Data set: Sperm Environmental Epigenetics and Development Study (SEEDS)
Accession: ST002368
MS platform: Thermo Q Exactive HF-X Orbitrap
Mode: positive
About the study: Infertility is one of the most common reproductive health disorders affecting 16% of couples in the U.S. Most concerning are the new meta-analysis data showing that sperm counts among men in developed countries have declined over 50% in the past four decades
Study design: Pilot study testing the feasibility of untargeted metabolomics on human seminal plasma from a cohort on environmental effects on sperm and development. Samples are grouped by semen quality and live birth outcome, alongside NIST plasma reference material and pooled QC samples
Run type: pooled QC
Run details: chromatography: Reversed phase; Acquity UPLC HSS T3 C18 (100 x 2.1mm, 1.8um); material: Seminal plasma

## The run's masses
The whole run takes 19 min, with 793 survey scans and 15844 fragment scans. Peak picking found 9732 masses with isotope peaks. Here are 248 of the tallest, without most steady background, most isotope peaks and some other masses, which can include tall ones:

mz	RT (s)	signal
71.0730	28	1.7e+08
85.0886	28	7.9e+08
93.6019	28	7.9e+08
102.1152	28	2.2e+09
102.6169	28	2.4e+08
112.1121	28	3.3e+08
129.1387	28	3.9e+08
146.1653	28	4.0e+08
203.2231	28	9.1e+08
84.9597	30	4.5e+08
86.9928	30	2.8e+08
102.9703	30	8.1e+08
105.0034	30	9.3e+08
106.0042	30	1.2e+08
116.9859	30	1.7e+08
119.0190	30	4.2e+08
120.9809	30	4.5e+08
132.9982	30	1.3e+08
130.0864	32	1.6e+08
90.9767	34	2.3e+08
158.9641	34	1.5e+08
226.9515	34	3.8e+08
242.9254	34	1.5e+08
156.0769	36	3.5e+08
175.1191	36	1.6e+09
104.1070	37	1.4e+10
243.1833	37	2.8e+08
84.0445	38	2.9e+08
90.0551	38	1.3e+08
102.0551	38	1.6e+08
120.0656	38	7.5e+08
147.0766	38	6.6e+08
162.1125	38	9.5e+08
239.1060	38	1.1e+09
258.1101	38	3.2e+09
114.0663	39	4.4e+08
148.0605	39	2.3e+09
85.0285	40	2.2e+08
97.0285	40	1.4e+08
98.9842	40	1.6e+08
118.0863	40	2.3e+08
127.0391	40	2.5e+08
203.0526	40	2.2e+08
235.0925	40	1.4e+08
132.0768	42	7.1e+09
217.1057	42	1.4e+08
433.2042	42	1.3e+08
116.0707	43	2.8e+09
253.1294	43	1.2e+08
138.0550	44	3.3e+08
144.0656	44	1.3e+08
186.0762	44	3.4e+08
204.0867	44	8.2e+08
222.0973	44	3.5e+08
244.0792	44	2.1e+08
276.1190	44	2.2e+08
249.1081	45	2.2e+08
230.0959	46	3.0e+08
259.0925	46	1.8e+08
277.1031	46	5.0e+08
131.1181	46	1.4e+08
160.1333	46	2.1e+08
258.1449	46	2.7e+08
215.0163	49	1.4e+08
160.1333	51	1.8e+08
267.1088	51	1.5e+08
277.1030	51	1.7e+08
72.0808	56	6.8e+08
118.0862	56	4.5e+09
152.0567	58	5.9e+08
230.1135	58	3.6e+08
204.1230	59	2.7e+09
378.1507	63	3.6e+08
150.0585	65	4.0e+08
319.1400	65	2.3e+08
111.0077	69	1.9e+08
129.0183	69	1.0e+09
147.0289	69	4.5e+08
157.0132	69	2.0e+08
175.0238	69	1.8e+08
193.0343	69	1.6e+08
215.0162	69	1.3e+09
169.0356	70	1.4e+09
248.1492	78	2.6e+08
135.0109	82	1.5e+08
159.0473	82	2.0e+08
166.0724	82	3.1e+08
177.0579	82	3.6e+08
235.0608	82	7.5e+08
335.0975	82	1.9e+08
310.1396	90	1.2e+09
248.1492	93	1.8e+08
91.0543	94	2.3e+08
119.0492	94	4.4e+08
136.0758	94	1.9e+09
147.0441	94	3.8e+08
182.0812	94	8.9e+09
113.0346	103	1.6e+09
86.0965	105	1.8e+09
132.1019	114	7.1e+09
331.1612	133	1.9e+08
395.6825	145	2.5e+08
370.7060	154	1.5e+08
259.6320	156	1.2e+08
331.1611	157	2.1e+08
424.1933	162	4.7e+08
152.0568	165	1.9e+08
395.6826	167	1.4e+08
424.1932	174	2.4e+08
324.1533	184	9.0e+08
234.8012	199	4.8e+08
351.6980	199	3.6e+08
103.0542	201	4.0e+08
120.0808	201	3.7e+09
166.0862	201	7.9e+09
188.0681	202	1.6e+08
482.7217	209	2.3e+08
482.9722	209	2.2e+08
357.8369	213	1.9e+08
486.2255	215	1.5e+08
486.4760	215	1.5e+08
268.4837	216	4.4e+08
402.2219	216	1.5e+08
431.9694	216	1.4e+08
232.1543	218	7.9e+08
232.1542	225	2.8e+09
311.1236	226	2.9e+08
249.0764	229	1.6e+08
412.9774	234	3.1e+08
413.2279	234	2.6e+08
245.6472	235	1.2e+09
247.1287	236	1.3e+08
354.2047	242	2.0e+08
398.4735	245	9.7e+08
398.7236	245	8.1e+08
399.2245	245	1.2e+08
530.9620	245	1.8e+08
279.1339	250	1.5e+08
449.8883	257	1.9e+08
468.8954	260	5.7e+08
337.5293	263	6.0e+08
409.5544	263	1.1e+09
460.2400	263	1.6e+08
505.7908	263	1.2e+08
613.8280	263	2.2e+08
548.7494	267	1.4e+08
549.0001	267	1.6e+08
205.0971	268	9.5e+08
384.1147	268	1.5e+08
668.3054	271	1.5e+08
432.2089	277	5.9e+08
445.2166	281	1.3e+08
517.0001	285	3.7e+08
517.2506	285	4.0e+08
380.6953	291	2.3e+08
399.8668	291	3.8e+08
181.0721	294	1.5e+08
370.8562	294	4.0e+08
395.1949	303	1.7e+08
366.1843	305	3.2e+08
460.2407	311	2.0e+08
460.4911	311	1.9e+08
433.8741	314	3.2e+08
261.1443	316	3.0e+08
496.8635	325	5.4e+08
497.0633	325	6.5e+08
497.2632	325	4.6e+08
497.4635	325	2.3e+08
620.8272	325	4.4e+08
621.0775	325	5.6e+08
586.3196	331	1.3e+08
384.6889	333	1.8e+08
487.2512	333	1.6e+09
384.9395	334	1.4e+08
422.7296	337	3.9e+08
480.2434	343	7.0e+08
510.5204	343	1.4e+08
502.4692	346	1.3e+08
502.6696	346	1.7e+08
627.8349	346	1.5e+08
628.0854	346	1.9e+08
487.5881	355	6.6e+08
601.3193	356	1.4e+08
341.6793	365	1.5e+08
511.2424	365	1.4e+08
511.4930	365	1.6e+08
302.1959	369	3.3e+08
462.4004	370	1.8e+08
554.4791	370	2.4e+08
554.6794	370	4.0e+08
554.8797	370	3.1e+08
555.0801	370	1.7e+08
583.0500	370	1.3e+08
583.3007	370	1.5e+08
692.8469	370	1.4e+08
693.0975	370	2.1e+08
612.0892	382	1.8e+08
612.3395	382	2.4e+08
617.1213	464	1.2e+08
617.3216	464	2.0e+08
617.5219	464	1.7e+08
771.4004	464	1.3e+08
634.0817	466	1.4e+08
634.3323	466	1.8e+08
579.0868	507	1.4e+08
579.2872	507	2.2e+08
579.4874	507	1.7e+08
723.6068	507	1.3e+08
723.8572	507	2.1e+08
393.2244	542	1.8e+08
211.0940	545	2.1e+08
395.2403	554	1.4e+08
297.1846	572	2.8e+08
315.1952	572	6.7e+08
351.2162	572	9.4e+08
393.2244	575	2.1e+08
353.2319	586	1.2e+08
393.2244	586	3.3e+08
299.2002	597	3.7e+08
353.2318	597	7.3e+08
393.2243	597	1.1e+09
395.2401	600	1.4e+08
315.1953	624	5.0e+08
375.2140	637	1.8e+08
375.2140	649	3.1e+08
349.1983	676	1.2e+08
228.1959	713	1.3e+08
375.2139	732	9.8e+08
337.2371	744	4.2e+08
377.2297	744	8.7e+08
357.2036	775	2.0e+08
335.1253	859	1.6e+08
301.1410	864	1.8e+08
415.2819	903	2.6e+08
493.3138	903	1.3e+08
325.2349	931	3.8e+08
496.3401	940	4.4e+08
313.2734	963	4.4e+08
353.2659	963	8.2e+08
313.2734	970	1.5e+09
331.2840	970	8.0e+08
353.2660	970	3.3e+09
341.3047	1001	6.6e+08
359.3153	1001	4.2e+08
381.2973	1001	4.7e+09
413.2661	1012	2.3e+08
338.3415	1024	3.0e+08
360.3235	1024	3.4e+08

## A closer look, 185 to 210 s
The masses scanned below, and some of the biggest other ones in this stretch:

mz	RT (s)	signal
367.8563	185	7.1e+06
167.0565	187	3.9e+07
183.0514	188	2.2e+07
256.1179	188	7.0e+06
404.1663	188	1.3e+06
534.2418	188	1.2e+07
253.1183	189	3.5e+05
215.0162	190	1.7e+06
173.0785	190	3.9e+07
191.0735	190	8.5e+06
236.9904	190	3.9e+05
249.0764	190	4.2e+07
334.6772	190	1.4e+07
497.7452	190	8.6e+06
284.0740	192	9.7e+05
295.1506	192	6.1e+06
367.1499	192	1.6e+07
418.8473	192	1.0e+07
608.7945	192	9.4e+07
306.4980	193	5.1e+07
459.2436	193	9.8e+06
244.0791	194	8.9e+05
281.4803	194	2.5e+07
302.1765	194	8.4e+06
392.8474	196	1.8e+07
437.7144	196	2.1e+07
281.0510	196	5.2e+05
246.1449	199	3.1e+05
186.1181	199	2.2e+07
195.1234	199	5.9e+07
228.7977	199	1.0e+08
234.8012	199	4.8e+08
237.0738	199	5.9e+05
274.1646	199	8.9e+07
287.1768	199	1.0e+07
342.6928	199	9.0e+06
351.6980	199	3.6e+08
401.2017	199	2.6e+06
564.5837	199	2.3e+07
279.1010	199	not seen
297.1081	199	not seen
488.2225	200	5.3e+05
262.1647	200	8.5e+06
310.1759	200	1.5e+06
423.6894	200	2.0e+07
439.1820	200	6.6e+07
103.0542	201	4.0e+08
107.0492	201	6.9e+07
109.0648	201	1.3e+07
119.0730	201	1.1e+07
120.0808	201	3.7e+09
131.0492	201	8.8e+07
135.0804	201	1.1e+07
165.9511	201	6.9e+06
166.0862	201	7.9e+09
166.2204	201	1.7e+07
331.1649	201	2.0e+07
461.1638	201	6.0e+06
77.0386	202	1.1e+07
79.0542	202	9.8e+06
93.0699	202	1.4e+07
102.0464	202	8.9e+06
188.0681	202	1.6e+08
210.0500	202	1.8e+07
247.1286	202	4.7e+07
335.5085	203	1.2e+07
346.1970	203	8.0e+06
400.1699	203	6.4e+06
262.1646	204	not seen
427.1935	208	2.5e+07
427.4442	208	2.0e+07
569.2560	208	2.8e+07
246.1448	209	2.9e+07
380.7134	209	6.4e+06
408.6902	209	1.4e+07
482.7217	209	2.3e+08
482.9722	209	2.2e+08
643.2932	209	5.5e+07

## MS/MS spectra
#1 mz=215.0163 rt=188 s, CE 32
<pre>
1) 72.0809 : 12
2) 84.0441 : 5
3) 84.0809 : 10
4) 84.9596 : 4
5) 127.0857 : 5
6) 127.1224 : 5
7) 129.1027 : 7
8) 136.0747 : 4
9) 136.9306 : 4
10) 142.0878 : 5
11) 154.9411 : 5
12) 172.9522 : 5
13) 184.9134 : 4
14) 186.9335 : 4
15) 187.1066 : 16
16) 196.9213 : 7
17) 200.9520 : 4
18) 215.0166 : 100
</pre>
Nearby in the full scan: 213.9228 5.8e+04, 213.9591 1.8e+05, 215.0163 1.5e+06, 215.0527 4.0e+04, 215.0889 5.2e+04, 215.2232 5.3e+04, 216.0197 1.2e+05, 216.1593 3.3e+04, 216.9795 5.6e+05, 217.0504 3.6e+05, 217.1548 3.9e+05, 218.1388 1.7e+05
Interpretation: Unknown.

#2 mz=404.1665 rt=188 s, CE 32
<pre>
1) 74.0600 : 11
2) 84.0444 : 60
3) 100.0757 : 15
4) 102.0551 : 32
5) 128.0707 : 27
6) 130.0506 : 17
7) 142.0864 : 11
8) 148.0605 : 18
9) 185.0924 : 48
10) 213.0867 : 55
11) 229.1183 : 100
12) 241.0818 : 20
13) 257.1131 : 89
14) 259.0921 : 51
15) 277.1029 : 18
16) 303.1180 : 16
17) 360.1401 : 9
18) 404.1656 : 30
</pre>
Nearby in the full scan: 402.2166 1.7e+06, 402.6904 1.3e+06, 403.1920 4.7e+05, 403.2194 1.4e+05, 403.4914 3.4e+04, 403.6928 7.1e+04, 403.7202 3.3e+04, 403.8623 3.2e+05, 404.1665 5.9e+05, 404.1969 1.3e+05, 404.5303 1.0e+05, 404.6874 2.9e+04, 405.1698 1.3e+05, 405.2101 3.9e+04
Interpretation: Ion C16H26N3O9+, likely [M+H]+ of C16H25N3O9; structure open. Confidence 0.77. The spectrum may be mixed.
Peak assignments:
- 404.1656 C16H26N3O9+ (precursor)
- 360.1401 C14H22N3O8+ (loss of C2H4O)
- 303.1180 C12H19N2O7+
- 277.1029 C10H17N2O7+
- 259.0921 C10H15N2O6+
- 257.1131 C11H17N2O5+
- 241.0818 C10H13N2O5+
- 229.1183 C10H17N2O4+
- 213.0867 C9H13N2O4+
- 185.0924 C8H13N2O3+
- 148.0605 C5H10NO4+
- 142.0864 C7H12NO2+
- 130.0506 C5H8NO3+
- 128.0707 C6H10NO2+
- 102.0551 C4H8NO2+
- 100.0757 C5H10NO+
- 84.0444 C4H6NO+
- 74.0600 C3H8NO+

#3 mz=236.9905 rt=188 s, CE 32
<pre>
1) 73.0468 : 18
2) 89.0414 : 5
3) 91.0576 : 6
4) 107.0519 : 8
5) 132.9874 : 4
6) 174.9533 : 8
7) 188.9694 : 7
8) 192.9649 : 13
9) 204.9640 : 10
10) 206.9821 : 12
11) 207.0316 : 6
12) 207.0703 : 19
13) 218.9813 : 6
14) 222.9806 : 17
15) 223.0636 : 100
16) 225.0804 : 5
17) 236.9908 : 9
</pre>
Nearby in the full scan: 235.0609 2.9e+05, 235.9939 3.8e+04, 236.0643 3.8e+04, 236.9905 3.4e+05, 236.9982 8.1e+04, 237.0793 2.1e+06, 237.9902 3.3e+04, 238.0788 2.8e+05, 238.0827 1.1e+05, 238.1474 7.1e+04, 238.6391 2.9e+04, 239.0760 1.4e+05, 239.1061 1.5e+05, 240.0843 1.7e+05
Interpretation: Reads as siloxane background ion. Confidence 0.95. The spectrum may be mixed.

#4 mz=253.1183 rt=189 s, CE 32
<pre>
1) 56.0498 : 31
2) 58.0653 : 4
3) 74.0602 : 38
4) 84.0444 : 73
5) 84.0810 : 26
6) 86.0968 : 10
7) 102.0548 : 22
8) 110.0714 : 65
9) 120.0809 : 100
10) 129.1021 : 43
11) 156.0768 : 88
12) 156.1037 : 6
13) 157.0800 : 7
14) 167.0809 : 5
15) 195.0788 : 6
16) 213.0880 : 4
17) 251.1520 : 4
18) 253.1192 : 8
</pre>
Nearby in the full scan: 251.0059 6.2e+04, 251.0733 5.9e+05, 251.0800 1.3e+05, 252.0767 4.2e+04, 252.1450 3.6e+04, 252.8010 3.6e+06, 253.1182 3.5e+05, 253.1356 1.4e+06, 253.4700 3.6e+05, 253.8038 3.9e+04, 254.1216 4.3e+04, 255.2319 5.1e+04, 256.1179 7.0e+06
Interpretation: Tentative composition C12H17N2O4+. Confidence 0.71. The spectrum may be mixed.
Peak assignments:
- 253.1192 C12H17N2O4+ (precursor)
- 213.0880 C9H13N2O4+ (loss of C3H4)
- 167.0809 C8H11N2O2+ (loss of C4H6O2)
- 129.1021 C6H13N2O+
- 120.0809 C8H10N+
- 102.0548 C4H8NO2+
- 86.0968 C5H12N+
- 84.0810 C5H10N+
- 84.0444 C4H6NO+
- 74.0602 C3H8NO+
- 56.0498 C3H6N+

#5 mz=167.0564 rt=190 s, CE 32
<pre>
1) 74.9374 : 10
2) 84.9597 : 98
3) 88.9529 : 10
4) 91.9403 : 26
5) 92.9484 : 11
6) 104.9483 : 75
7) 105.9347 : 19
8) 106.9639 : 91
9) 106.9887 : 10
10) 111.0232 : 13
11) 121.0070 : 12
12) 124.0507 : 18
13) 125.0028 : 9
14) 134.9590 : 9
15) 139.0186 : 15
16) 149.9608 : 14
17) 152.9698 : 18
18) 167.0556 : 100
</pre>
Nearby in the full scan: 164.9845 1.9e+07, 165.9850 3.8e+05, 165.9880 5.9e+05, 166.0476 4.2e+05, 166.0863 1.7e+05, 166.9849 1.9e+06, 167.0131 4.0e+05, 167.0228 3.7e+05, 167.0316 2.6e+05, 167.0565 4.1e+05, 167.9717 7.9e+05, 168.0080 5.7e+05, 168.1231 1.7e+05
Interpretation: Reads as inorganic or metal-containing ion. Confidence 0.80. The spectrum may be mixed.

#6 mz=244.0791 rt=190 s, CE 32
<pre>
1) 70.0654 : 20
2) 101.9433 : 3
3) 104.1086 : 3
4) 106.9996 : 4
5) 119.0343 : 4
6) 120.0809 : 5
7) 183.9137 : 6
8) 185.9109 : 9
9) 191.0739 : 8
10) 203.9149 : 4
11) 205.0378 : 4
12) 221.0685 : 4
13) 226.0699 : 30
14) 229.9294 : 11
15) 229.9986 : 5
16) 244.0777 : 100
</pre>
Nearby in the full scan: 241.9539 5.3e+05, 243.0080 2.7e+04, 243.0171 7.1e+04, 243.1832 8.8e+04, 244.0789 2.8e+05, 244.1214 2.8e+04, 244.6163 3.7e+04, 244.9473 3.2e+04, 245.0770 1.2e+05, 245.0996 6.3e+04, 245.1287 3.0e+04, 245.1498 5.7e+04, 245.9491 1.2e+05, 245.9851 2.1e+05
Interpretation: Precursor loses H2O to 226.0699. Fragments with one fitting formula: 120.0809 C8H10N+, 119.0343 C4H7O4+, 70.0654 C4H8N+. Commonly read as 120.0809 (phenylalanine immonium), 70.0654 (proline immonium), though other structures fit.

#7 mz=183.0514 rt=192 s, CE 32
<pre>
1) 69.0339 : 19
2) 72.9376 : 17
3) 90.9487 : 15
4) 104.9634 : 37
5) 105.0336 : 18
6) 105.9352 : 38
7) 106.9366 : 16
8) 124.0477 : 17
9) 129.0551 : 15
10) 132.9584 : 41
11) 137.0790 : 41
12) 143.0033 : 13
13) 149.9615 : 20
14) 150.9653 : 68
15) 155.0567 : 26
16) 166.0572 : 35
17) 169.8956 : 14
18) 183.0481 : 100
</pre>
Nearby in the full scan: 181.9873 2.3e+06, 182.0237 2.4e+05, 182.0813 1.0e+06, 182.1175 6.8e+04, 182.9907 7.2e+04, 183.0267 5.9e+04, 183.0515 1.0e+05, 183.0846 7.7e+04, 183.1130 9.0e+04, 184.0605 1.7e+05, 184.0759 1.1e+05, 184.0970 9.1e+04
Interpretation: Precursor loses CO to 155.0567. Fragments with one fitting formula: 129.0551 C6H9O3+. The spectrum may be mixed.

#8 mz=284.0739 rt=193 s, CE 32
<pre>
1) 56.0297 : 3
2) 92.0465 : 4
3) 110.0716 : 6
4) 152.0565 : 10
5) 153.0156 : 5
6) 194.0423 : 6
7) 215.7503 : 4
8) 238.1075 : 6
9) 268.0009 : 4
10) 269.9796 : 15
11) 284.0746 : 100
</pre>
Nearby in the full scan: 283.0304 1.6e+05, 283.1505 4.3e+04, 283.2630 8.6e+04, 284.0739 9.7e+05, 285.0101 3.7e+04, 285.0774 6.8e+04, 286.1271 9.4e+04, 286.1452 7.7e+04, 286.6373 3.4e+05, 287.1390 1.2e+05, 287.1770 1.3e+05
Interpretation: Composition C10H15NNaO7+; not identified further. A better scan would help confirm this.

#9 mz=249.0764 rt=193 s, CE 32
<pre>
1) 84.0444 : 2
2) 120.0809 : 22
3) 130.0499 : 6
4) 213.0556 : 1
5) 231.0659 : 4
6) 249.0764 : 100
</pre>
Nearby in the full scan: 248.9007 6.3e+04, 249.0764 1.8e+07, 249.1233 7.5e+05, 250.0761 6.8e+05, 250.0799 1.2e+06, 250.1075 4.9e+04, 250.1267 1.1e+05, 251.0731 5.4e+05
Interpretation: Precursor loses H2O to 231.0659. Fragments with one fitting formula: 130.0499 C5H8NO3+, 84.0444 C4H6NO+.

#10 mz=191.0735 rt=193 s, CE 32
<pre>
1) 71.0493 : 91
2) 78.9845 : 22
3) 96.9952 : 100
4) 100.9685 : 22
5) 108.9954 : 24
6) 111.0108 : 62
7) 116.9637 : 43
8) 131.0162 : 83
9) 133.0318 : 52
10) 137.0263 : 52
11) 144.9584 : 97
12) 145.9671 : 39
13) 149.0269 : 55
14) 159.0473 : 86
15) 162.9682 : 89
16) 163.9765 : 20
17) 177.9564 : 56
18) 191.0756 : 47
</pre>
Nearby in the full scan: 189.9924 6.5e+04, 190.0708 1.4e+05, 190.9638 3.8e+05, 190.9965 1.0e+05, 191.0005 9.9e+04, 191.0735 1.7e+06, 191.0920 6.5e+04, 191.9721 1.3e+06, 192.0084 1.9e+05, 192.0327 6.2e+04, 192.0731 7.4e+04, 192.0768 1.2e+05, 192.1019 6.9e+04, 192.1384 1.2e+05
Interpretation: Precursor loses CH4O to 159.0473, C3H6 to 149.0269. Fragments with one fitting formula: 71.0493 C4H7O+.

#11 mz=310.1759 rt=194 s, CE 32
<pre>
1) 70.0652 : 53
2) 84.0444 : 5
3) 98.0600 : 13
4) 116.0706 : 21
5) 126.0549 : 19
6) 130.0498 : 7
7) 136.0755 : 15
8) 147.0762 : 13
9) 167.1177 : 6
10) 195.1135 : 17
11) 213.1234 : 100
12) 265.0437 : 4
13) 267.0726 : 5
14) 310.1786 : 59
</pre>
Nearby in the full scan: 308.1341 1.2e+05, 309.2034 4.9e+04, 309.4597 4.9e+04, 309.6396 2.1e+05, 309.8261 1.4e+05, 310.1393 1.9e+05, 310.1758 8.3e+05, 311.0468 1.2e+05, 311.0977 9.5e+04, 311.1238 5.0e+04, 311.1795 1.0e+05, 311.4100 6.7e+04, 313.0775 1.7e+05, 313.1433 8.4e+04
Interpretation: Ranked ion formulas (unconfirmed): C15H24N3O4+, score 0.78. If right, neutral C15H23N3O4, [M+H]+. Assuming C15H24N3O4+: fragments: 213.1234 C10H17N2O3+, 195.1135 C10H15N2O2+, 167.1177 C9H15N2O+, 147.0762 C5H11N2O3+, 136.0755 C8H10NO+, 130.0498 C5H8NO3+, 126.0549 C6H8NO2+, 116.0706 C5H10NO2+, 98.0600 C5H8NO+, 84.0444 C4H6NO+, 70.0652 C4H8N+.

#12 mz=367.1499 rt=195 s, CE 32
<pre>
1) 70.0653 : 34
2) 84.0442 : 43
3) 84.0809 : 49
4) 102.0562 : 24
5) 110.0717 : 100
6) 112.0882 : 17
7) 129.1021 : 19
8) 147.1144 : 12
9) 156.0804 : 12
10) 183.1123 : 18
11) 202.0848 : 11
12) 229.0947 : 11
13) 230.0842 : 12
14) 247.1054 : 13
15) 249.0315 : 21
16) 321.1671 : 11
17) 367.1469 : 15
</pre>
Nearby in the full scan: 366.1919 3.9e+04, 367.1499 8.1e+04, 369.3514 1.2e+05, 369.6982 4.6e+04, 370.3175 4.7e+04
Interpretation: Composition C17H23N2O7+; not identified further. A better scan would help confirm this. Confidence 0.96.
Peak assignments:
- 367.1469 C17H23N2O7+ (precursor)
- 230.0842 C16H10N2+•
- 229.0947 C10H15NO5+•
- 183.1123 C9H15N2O2+
- 156.0804 C11H10N+
- 129.1021 C6H13N2O+
- 84.0809 C5H10N+
- 84.0442 C4H6NO+
- 70.0653 C4H8N+

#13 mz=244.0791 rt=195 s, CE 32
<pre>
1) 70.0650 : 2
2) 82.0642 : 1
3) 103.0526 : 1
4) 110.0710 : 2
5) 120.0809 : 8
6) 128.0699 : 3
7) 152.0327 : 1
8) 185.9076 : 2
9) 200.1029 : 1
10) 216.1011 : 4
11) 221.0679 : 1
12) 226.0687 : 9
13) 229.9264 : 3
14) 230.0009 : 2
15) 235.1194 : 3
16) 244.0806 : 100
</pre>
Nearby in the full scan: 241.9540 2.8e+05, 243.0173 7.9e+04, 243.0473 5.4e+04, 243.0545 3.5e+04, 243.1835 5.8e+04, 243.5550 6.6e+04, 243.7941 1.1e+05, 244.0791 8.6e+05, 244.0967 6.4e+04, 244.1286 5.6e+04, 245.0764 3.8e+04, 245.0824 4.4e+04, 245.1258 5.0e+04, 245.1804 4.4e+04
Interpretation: Tentative composition C8H15NNaO6+. Confidence 0.67.
Peak assignments:
- 244.0806 C8H15NNaO6+ (precursor)
- 226.0687 C8H13NNaO5+ (loss of H2O)
- 152.0327 C5H7NNaO3+ (loss of C3H8O3)
- 128.0699 C6H10NO2+
- 70.0650 C4H8N+

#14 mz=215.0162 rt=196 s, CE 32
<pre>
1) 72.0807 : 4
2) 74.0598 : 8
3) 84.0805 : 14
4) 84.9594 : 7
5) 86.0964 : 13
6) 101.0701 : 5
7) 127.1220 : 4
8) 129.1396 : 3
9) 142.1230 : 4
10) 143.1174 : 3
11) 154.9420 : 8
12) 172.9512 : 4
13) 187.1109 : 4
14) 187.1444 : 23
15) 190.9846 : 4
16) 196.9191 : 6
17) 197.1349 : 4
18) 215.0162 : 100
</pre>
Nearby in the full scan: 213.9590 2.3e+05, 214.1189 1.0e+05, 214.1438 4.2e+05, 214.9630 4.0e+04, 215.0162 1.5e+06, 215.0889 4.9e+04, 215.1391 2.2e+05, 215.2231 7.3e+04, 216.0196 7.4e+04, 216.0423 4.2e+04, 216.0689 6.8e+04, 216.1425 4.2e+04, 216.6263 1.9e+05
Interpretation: Not annotated.

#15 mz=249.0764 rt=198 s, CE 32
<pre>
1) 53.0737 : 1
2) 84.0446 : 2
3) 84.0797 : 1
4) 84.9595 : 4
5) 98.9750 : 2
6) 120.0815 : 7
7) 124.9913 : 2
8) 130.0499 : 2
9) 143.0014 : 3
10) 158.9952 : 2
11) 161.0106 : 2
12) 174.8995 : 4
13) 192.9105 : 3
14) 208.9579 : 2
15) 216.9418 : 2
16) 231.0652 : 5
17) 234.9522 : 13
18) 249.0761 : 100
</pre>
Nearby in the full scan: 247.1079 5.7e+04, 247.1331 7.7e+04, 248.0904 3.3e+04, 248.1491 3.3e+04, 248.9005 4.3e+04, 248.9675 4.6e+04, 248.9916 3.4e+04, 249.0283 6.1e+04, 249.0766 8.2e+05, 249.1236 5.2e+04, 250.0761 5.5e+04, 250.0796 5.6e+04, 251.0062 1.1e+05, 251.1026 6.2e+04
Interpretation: Precursor loses H2O to 231.0652. Fragments with one fitting formula: 130.0499 C5H8NO3+, 84.0446 C4H6NO+.

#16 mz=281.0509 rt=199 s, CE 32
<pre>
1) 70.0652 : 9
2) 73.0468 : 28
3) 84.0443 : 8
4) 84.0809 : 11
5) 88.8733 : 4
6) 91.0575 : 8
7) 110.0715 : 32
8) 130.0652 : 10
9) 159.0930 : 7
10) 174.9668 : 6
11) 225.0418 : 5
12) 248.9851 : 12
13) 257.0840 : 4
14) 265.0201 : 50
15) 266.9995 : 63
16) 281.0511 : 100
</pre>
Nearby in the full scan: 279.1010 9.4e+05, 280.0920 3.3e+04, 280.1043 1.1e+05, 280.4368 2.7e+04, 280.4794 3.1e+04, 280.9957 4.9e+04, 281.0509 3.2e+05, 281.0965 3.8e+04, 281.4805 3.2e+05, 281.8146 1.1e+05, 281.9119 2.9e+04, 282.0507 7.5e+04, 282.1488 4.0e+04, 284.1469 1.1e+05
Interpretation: Reads as siloxane background ion. Confidence 0.95. The spectrum may be mixed.

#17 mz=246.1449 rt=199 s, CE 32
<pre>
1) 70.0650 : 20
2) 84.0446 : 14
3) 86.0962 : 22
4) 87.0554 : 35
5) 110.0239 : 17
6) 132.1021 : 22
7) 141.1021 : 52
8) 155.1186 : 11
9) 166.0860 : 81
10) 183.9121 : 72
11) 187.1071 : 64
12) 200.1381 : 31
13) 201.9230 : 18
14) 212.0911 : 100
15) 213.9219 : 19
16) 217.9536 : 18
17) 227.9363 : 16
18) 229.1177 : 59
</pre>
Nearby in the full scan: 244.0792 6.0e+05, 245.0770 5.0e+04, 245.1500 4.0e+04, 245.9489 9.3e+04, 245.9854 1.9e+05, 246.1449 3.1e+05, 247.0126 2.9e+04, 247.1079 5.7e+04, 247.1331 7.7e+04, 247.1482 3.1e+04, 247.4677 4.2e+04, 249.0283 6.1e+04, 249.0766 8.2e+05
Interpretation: Ion C10H20N3O4+, likely [M+H]+ of C10H19N3O4; structure open. Confidence 0.96. The spectrum may be mixed.
Peak assignments:
- 229.1177 C10H17N2O4+ (loss of NH3)
- 187.1071 C8H15N2O3+ (loss of C2H5NO)
- 166.0860 C9H12NO2+
- 155.1186 C8H15N2O+ (loss of C2H5NO3)
- 141.1021 C7H13N2O+
- 132.1021 C6H14NO2+
- 110.0239 C5H4NO2+
- 87.0554 C3H7N2O+
- 86.0962 C5H12N+
- 84.0446 C4H6NO+
- 70.0650 C4H8N+

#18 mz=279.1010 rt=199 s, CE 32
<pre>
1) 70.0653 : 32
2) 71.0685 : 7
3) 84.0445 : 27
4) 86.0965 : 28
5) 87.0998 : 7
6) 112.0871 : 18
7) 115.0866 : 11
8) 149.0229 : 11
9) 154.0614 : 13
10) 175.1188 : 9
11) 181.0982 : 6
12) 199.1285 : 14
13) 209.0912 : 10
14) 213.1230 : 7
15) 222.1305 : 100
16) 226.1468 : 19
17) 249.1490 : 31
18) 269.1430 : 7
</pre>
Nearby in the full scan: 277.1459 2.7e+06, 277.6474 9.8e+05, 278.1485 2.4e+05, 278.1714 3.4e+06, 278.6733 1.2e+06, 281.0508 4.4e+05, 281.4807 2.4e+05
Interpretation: Composition C10H19N2O5S+; not identified further. A better scan would help confirm this.

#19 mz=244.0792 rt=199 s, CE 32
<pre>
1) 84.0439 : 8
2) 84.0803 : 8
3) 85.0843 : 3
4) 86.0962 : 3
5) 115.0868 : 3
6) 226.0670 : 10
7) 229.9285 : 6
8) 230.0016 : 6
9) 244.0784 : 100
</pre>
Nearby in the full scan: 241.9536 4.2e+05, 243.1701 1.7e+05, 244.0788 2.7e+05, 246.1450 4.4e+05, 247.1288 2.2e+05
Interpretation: Composition C8H15NNaO6+; not identified further. A better scan would help confirm this.

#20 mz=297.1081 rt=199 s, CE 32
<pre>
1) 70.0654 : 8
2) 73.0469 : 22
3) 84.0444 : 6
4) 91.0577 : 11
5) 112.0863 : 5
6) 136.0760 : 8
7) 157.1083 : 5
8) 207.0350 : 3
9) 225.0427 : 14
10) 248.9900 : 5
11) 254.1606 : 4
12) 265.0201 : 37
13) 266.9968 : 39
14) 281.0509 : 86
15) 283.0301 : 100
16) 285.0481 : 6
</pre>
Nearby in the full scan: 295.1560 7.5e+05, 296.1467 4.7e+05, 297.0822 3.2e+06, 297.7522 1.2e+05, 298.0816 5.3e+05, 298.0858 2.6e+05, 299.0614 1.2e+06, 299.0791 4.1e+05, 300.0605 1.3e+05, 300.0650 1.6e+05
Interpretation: Reads as siloxane background ion. Confidence 0.95.

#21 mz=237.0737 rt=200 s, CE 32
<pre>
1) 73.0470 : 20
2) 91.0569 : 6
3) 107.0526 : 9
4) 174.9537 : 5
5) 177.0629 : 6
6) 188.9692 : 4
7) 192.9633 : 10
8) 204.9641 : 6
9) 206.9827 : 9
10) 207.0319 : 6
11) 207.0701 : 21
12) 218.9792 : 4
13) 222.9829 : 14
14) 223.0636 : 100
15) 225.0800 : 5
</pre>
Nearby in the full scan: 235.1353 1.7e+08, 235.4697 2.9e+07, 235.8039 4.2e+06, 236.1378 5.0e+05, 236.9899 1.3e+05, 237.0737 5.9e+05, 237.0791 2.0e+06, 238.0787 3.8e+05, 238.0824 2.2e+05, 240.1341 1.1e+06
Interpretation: Reads as siloxane background ion. Confidence 0.95. The spectrum may be mixed.

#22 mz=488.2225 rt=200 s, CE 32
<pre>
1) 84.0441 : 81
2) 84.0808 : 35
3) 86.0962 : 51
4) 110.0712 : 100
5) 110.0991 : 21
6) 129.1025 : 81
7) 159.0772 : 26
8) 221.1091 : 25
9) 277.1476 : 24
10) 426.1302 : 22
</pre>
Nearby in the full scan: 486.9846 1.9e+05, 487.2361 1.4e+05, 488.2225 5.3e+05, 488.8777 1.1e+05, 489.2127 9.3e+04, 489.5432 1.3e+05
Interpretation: Fragments with one fitting formula: 129.1025 C6H13N2O+, 110.0712 C5H8N3+, 86.0962 C5H12N+, 84.0808 C5H10N+, 84.0441 C4H6NO+. Commonly read as 110.0712 (histidine immonium), 86.0962 (leucine or isoleucine immonium), 84.0808 (lysine or pipecolate immonium), though other structures fit.

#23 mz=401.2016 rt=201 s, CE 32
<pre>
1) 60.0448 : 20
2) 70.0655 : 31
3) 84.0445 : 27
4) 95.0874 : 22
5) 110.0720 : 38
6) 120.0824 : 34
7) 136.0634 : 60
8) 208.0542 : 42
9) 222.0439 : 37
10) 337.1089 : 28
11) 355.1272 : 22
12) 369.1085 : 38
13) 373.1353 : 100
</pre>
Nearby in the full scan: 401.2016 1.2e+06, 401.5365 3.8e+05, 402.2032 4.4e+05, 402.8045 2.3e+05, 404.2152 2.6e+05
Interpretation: Fragments with one fitting formula: 84.0445 C4H6NO+, 70.0655 C4H8N+, 60.0448 C2H6NO+. Commonly read as 84.0445 (glutamate or glutamine fragment), 70.0655 (proline immonium), though other structures fit.

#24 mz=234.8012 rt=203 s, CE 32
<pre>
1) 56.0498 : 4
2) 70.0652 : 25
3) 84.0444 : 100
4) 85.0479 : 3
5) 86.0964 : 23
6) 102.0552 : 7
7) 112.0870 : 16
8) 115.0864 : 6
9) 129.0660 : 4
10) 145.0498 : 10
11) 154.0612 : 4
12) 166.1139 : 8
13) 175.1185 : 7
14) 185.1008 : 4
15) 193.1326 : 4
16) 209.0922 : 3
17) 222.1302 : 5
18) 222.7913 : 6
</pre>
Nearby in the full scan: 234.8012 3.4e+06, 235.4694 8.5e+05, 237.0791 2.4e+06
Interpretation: Reads as multiply charged ion. Another ion of the same compound would help confirm this. Confidence 0.90.

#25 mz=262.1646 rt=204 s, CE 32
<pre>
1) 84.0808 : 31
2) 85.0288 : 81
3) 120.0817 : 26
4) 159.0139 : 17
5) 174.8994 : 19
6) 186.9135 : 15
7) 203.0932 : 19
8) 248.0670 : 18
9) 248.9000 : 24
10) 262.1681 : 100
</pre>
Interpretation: Fragments with one fitting formula: 85.0288 C4H5O2+, 84.0808 C5H10N+. Commonly read as 84.0808 (lysine or pipecolate immonium), though other structures fit.

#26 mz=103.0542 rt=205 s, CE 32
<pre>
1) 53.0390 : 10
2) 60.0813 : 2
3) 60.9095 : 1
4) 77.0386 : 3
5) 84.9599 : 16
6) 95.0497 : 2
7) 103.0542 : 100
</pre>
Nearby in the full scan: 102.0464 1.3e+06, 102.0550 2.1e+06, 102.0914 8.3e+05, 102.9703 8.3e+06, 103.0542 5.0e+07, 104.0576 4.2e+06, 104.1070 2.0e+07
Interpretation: Composition C8H7+; not identified further.

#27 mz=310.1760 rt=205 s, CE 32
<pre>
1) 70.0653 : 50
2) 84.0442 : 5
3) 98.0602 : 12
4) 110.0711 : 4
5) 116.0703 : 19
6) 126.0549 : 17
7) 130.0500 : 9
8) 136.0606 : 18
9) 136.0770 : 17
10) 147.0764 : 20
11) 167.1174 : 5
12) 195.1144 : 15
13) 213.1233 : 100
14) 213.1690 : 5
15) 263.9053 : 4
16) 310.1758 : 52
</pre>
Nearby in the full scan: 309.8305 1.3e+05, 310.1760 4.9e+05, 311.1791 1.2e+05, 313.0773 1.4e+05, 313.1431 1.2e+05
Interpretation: [M+H]+ of C15H23N3O4; a weak lead is Pro-Pro-Pro, O=C(O)C1CCCN1C(=O)C1CCCN1C(=O)C1CCCN1 or something close to it. Confidence 0.67.
Peak assignments:
- 310.1758 C15H24N3O4+ (precursor)
- 213.1233 C10H17N2O3+ (loss of C5H7NO)
- 167.1174 C9H15N2O+
- 147.0764 C5H11N2O3+
- 136.0606 C4H10NO4+
- 130.0500 C5H8NO3+
- 126.0549 C6H8NO2+
- 116.0703 C5H10NO2+
- 98.0602 C5H8NO+
- 84.0442 C4H6NO+
- 70.0653 C4H8N+

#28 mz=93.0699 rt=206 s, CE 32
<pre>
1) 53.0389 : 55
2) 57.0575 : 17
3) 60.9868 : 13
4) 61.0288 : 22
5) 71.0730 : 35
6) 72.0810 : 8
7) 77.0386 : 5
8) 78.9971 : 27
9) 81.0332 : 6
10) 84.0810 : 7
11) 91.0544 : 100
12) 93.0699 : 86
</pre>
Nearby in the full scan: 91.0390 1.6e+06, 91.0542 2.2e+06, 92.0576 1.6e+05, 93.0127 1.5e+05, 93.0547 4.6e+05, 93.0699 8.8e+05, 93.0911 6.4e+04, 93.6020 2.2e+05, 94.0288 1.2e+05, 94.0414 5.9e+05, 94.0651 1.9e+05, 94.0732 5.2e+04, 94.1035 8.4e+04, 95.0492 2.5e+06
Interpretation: Composition C7H9+; not identified further. The spectrum may be mixed.

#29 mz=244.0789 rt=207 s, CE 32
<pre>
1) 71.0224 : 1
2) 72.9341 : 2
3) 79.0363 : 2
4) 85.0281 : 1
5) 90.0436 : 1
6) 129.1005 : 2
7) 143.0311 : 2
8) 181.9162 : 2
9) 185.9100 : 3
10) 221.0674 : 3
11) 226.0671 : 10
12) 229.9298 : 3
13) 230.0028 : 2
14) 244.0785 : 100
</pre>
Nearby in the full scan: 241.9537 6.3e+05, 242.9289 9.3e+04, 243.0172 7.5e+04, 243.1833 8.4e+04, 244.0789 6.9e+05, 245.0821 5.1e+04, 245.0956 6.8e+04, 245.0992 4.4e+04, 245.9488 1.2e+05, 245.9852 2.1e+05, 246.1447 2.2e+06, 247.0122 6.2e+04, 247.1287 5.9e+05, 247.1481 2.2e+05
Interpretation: Composition C8H15NNaO6+; not identified further.

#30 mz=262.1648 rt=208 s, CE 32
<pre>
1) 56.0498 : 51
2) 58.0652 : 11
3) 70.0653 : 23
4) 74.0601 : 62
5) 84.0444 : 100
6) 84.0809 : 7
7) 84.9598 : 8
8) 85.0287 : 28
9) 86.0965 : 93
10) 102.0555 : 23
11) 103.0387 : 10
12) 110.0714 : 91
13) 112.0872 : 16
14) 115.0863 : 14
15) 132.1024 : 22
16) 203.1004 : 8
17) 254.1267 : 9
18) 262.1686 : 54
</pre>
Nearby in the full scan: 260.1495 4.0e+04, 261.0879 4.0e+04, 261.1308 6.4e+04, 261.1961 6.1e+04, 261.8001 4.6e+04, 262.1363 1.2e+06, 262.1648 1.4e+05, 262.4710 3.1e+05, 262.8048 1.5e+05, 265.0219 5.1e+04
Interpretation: Fragments with one fitting formula: 132.1024 C6H14NO2+, 115.0863 C5H11N2O+, 112.0872 C5H10N3+, 110.0714 C5H8N3+, 103.0387 C4H7O3+, 102.0555 C4H8NO2+, 86.0965 C5H12N+, 85.0287 C4H5O2+, 84.0809 C5H10N+, 84.0444 C4H6NO+, 74.0601 C3H8NO+, 70.0653 C4H8N+, 58.0652 C3H8N+, 56.0498 C3H6N+. Commonly read as 110.0714 (histidine immonium), 86.0965 (leucine or isoleucine immonium), 84.0444 (glutamate or glutamine fragment), though other structures fit. The spectrum may be mixed.

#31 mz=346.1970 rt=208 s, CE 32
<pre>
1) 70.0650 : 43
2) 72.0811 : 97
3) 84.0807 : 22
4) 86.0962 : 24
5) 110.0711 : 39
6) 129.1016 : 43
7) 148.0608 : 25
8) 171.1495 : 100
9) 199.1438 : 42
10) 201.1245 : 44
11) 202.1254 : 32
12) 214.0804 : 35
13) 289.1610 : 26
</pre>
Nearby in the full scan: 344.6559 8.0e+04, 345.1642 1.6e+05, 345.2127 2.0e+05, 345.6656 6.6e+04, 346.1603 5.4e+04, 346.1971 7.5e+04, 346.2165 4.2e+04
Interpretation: [M+H]+ of C15H27N3O6; a weak lead is Val-Val-Glu, CC(C)C(N)C(=O)NC(C(=O)NC(CCC(=O)O)C(=O)O)C(C)C or something close to it. Confidence 0.51. The spectrum may be mixed.
Peak assignments:
- 201.1245 C9H17N2O3+
- 199.1438 C10H19N2O2+
- 171.1495 C9H19N2O+
- 148.0608 C5H10NO4+
- 129.1016 C6H13N2O+
- 110.0711 C5H8N3+
- 86.0962 C5H12N+
- 84.0807 C5H10N+
- 72.0811 C4H10N+
- 70.0650 C4H8N+
Candidates for C15H27N3O6 [M+H]+, with the chance of each:
- Val-Val-Glu, CC(C)C(N)C(=O)NC(C(=O)NC(CCC(=O)O)C(=O)O)C(C)C: 0.35
- something else: 0.65

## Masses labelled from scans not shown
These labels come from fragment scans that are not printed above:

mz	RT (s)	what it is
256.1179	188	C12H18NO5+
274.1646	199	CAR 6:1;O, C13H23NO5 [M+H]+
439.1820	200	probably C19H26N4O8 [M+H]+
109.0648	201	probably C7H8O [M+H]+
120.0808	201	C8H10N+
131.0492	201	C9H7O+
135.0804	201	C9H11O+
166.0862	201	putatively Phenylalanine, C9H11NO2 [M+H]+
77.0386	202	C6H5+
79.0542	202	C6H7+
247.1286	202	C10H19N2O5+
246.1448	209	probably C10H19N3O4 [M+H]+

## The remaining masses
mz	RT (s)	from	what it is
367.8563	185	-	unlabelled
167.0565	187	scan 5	probably an inorganic or metal-containing ion
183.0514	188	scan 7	unlabelled
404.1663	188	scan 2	probably C16H25N3O9 [M+H]+ (the spectrum may be mixed)
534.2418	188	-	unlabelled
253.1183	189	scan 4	tentatively C12H17N2O4+ (the spectrum may be mixed)
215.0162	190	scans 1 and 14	unlabelled
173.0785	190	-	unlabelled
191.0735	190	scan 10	unlabelled
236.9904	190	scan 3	probably a siloxane background ion
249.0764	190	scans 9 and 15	unlabelled
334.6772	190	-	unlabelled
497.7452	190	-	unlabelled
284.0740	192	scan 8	probably C10H15NNaO7+
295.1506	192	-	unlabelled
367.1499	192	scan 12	probably C17H23N2O7+
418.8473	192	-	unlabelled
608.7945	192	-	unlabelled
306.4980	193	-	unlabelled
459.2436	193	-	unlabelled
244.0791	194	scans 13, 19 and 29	tentatively C8H15NNaO6+
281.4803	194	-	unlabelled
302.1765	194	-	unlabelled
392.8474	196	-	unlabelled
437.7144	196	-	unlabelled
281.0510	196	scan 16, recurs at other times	probably a siloxane background ion (perhaps background, or a peak's tail)
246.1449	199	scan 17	probably C10H19N3O4 [M+H]+ (the spectrum may be mixed)
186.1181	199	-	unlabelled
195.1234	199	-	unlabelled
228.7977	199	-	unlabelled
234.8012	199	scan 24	probably a multiply charged ion
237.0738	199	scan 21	probably a siloxane background ion
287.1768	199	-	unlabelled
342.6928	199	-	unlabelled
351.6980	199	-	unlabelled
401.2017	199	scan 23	unlabelled
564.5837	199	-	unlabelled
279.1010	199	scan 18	probably C10H19N2O5S+ (not in the survey scan, so doubtful)
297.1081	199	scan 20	probably a siloxane background ion (not in the survey scan, so doubtful)
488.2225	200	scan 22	unlabelled
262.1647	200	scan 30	unlabelled
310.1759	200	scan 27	tentatively Pro-Pro-Pro or an isomer, C15H23N3O4 [M+H]+
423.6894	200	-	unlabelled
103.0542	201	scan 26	probably C8H7+
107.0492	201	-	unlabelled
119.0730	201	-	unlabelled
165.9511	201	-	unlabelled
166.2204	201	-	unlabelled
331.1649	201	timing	probably [2M+H]+ of the molecule that gives 166.0862 (putatively Phenylalanine)
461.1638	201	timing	probably [M+Na]+ of the molecule that gives 439.1820 (C19H26N4O8)
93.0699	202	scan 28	probably C7H9+ (the spectrum may be mixed)
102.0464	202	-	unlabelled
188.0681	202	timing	probably [M+Na]+ of the molecule that gives 166.0862 (putatively Phenylalanine)
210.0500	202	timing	probably [M+2Na-H]+ of the molecule that gives 166.0862 (putatively Phenylalanine)
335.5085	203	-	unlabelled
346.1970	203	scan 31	tentatively Val-Val-Glu or an isomer, C15H27N3O6 [M+H]+ (the spectrum may be mixed)
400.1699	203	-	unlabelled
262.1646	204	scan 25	unlabelled
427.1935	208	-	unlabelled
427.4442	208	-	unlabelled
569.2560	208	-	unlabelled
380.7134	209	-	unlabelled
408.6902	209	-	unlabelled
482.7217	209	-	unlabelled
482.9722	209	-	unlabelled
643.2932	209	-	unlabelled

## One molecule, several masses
- At 200 s, 2 masses probably come from one molecule, C19H26N4O8: 439.1820 [M+H]+ and 461.1638 [M+Na]+.
- At 201 s, 4 masses probably come from one molecule, putatively Phenylalanine (C9H11NO2): 166.0862 [M+H]+, 188.0681 [M+Na]+, 210.0500 [M+2Na-H]+ and 331.1649 [2M+H]+.